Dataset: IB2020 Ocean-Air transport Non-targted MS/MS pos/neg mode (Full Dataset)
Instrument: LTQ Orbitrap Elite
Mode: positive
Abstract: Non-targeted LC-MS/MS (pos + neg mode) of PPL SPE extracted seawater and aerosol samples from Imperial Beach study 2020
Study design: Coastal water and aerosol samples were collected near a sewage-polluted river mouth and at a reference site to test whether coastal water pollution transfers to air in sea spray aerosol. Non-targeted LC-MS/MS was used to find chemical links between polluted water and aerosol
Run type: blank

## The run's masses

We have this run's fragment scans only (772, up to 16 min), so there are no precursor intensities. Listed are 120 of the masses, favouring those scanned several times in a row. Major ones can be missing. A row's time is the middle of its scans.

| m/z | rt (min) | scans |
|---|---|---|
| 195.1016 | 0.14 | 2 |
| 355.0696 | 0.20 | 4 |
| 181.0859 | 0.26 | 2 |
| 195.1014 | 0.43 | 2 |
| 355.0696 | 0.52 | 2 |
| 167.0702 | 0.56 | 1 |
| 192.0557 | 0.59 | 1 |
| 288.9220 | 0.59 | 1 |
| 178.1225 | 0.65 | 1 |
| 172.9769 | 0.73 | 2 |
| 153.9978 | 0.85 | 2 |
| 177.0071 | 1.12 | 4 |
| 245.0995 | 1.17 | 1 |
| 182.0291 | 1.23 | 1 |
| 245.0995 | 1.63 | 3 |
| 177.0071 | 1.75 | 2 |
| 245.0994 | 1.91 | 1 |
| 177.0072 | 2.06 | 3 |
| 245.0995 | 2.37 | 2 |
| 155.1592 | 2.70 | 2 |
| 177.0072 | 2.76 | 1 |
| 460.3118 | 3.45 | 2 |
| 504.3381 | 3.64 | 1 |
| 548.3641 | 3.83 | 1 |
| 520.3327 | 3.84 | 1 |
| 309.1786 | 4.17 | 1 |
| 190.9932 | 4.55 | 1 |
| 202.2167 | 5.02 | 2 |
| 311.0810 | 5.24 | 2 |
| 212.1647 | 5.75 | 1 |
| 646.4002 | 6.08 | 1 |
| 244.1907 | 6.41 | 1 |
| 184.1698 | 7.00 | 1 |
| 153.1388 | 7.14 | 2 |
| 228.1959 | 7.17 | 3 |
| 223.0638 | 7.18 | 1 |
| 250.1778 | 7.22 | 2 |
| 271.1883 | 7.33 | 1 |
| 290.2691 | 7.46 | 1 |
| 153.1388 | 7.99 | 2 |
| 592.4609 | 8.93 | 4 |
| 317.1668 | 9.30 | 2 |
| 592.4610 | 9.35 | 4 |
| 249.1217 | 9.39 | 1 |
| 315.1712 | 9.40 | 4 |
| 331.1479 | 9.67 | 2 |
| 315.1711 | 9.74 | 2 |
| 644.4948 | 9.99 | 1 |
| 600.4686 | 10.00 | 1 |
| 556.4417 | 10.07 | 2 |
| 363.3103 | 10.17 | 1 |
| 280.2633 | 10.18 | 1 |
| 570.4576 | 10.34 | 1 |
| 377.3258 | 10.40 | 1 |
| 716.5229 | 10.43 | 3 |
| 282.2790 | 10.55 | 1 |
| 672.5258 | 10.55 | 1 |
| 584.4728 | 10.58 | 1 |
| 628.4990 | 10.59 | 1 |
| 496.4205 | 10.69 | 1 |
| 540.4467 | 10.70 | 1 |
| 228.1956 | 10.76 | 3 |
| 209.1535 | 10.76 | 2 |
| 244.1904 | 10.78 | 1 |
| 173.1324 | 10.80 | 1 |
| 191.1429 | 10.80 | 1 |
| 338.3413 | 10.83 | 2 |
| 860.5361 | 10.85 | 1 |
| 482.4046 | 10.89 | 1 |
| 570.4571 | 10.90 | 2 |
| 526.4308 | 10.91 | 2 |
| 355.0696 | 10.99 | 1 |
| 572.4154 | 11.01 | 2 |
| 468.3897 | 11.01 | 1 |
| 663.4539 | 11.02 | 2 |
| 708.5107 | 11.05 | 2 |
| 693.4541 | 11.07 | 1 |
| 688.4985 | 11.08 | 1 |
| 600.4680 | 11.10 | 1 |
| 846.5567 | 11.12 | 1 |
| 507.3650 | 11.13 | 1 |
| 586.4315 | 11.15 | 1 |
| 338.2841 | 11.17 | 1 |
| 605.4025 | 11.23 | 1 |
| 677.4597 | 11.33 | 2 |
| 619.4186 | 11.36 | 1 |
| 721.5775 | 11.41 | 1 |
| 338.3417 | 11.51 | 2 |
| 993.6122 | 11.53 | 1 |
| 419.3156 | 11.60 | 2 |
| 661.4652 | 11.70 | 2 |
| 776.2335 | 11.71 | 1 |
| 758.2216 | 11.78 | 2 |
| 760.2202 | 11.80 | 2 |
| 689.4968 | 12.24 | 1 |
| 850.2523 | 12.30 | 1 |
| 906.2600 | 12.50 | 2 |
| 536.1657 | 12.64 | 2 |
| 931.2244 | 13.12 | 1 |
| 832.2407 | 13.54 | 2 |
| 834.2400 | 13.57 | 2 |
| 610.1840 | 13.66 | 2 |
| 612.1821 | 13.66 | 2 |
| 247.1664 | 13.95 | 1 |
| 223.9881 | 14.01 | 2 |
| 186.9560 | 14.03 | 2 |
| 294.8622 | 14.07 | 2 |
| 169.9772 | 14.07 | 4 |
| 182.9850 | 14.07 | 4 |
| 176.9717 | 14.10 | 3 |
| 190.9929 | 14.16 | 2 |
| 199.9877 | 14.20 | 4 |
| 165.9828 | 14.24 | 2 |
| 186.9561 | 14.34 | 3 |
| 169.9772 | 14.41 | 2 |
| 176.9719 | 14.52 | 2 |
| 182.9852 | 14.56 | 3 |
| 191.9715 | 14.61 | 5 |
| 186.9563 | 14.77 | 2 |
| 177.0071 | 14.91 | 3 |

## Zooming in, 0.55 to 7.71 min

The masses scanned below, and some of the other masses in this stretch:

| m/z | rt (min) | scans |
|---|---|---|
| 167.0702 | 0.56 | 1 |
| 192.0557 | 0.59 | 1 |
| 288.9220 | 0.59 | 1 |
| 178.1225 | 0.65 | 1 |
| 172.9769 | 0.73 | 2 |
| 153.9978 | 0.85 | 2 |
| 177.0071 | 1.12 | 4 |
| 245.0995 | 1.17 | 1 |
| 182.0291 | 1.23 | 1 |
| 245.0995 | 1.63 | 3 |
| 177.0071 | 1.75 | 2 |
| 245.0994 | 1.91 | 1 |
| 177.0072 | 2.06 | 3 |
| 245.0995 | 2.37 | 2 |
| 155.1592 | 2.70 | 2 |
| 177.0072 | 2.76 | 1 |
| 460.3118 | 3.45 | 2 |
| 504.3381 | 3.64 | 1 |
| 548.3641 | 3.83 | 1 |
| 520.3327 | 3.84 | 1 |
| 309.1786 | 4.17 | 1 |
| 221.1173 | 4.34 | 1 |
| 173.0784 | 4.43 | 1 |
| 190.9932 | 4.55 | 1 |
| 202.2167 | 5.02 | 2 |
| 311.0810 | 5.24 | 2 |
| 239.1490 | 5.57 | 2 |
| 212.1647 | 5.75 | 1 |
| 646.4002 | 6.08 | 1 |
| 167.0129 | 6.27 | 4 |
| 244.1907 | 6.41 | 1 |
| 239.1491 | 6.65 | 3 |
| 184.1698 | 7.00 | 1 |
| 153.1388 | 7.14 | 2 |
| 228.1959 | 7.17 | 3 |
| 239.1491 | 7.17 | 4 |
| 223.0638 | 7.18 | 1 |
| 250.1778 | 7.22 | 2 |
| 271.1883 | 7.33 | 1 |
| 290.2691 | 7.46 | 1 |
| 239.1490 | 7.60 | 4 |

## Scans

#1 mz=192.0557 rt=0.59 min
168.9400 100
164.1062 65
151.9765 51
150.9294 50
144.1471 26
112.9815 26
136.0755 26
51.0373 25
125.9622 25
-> Mass differences fit C2H8NO4P to 51.0373.

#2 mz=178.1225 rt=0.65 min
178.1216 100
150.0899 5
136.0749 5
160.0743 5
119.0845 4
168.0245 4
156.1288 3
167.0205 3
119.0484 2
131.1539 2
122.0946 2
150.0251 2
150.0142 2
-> C11H16NO+; most likely C11H15NO as [M+H]+. No structure assigned.

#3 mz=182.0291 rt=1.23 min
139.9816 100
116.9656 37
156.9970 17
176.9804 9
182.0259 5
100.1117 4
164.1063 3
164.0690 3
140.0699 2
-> Likely inorganic or metal-containing ion.

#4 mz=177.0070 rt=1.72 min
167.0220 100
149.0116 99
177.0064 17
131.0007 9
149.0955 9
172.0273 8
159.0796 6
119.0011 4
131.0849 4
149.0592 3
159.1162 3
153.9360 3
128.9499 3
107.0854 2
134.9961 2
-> Likely metal adduct ion.

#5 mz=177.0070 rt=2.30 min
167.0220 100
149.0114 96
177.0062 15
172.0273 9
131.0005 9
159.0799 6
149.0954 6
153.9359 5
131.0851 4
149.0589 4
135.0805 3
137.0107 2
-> Likely metal adduct ion.

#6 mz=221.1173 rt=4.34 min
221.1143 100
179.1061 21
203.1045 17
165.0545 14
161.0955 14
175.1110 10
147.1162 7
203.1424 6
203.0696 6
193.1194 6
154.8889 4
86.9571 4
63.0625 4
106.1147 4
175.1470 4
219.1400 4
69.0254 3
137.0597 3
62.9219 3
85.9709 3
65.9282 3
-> Mass differences fit H2O to 203.1045, C2H2O to 179.1061, C4H8 to 165.0545, C2H4O2 to 161.0955. Small ions: 147.1162 C11H15+, 137.0597 C8H9O2+.

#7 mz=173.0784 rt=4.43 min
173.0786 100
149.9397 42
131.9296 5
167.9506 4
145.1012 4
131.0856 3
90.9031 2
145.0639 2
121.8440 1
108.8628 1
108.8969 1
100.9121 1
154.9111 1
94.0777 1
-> Ion formula probably C6H14NaO4+.

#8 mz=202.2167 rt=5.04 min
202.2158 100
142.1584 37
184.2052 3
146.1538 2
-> C12H28NO+; most likely C12H27NO as [M+H]+. No structure assigned.
Peaks:
  202.2158 = C12H28NO+ (precursor)
  184.2052 = C12H26N+ loss of H2O
  146.1538 = C8H20NO+ loss of C4H8
  142.1584 = C9H20N+ loss of C3H8O

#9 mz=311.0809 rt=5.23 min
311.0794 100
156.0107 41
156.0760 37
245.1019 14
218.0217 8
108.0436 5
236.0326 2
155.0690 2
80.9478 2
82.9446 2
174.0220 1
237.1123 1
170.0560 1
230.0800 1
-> Putatively Sulfadimethoxine (C12H14N4O4S, [M+H]+): COc1cc(NS(=O)(=O)c2ccc(N)cc2)nc(OC)n1.
Peaks:
  311.0794 = C12H15N4O4S+ (precursor)
  245.1019 = C12H13N4O2+ loss of H2O2S
  218.0217 = C6H8N3O4S+ (*S(=O)(=O)Nc1cc(OC)nc(OC)n1)
  156.0760 = C6H10N3O2+ (*Nc1cc(OC)nc(OC)n1)
  156.0107 = C6H6NO2S+ (*S(=O)(=O)c1ccc(N)cc1)
  155.0690 = C8H11O3+
  108.0436 = C6H6NO+

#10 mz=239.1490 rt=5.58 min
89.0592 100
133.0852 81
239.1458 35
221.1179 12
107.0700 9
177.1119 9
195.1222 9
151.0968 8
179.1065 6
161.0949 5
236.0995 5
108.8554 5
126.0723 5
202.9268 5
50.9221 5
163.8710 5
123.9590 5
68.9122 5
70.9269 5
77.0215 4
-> Tentatively pentaethylene glycol, OCCOCCOCCOCCOCCO or a related isomer (C10H22O6, [M+H]+). This scan alone may not settle the call.
Ranked candidates for C10H22O6 [M+H]+:
  46% pentaethylene glycol, OCCOCCOCCOCCOCCO
  54% something else
Peaks:
  239.1458 = C10H23O6+ (precursor)
  195.1222 = C8H19O5+ loss of C2H4O
  177.1119 = C8H17O4+ loss of C2H6O2
  151.0968 = C6H15O4+ loss of C4H8O2
  133.0852 = C6H13O3+
  107.0700 = C4H11O3+
  89.0592 = C4H9O2+

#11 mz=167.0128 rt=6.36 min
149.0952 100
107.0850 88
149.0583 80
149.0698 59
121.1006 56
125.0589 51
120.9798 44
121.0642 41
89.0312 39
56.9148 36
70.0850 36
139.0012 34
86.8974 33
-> Likely inorganic or metal-containing ion. This scan alone may not settle the call.

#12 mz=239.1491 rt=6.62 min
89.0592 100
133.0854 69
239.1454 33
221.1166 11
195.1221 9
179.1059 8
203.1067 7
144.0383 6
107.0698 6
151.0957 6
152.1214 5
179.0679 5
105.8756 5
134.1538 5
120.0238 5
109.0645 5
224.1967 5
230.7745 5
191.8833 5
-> Ion formula probably C10H23O6+. May be an in-source fragment.
Peaks:
  239.1454 = C10H23O6+ (precursor)
  195.1221 = C8H19O5+ loss of C2H4O
  151.0957 = C6H15O4+ loss of C4H8O2
  133.0854 = C6H13O3+
  109.0645 = C7H9O+
  107.0698 = C4H11O3+
  89.0592 = C4H9O2+

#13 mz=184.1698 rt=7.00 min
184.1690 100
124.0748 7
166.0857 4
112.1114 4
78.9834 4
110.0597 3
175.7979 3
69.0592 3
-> Ion formula probably C11H22NO+.

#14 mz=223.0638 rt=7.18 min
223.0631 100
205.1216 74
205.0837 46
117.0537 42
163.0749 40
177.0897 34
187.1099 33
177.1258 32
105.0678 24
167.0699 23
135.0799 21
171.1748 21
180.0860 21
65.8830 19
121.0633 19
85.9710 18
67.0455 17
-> Small ions: 135.0799 C9H11O+, 117.0537 C5H9O3+.

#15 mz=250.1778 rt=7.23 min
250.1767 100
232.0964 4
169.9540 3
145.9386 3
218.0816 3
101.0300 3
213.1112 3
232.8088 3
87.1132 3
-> Ion formula C13H25NNaO2+; adduct and structure open. Another ion of the same compound would help confirm this.

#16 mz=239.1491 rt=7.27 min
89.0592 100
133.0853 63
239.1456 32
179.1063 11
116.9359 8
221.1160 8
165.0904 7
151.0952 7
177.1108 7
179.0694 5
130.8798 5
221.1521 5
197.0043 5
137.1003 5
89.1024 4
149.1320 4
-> Tentatively pentaethylene glycol, OCCOCCOCCOCCOCCO (C10H22O6, [M+H]+).
Ranked candidates for C10H22O6 [M+H]+:
  59% pentaethylene glycol, OCCOCCOCCOCCOCCO
  41% something else
Peaks:
  239.1456 = C10H23O6+ (precursor)
  177.1108 = C8H17O4+ loss of C2H6O2
  151.0952 = C6H15O4+ loss of C4H8O2
  133.0853 = C6H13O3+
  89.0592 = C4H9O2+

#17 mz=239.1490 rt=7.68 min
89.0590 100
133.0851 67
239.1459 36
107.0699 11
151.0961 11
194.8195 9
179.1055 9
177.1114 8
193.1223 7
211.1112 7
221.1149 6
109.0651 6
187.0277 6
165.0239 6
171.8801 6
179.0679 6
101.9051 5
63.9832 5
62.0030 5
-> Ion formula probably C10H23O6+. The call may need more than this one scan.
Ranked candidates for C10H22O6 [M+H]+:
  48% pentaethylene glycol, OCCOCCOCCOCCOCCO
  52% something else
Peaks:
  239.1459 = C10H23O6+ (precursor)
  177.1114 = C8H17O4+ loss of C2H6O2
  151.0961 = C6H15O4+ loss of C4H8O2
  133.0851 = C6H13O3+
  109.0651 = C7H9O+
  107.0699 = C4H11O3+
  89.0590 = C4H9O2+

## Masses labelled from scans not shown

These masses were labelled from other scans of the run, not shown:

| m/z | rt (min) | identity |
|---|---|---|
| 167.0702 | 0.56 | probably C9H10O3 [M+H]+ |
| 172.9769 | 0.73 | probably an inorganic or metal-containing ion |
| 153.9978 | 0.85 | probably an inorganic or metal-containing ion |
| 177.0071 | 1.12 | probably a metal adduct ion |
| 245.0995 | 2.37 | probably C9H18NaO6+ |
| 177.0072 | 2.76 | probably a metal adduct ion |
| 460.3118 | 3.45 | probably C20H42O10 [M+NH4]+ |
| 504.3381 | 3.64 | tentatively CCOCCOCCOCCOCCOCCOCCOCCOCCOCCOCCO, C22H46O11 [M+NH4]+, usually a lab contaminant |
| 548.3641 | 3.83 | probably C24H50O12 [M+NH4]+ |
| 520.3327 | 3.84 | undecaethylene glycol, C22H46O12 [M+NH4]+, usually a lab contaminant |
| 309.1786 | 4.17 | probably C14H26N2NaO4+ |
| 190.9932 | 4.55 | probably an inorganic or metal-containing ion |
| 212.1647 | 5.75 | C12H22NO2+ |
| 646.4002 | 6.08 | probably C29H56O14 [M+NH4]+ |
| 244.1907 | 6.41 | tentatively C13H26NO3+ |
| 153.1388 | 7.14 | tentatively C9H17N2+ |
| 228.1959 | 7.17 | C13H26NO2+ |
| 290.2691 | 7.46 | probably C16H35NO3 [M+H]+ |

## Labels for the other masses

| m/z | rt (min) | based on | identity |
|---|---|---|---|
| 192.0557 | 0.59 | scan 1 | no label |
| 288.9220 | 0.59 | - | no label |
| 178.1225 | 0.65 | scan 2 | probably C11H15NO [M+H]+ |
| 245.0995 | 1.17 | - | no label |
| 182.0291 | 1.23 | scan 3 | probably an inorganic or metal-containing ion |
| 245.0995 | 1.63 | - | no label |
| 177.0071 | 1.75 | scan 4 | probably a metal adduct ion |
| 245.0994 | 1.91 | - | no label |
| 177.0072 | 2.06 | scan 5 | probably a metal adduct ion |
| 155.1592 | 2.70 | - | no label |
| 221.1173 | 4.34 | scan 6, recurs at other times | no label (perhaps background, or a peak's tail) |
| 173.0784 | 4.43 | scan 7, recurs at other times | tentatively C6H14NaO4+ (perhaps background, or a peak's tail) |
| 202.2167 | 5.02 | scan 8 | probably C12H27NO [M+H]+ |
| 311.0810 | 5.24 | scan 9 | putatively Sulfadimethoxine, C12H14N4O4S [M+H]+, often an added standard |
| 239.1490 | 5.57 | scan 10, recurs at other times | tentatively pentaethylene glycol or an isomer, C10H22O6 [M+H]+, usually a lab contaminant (perhaps background, or a peak's tail) |
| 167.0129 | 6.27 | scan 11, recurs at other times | probably an inorganic or metal-containing ion (perhaps background, or a peak's tail) |
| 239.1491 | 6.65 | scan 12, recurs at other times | tentatively C10H23O6+ (perhaps background, or a peak's tail) |
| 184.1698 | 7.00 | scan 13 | tentatively C11H22NO+ |
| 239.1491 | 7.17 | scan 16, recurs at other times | tentatively pentaethylene glycol, C10H22O6 [M+H]+, usually a lab contaminant (perhaps background, or a peak's tail) |
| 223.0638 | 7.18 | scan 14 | no label |
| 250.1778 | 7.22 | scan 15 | probably C13H25NNaO2+ |
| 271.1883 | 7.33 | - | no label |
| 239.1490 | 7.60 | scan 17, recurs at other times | tentatively C10H23O6+ (perhaps background, or a peak's tail) |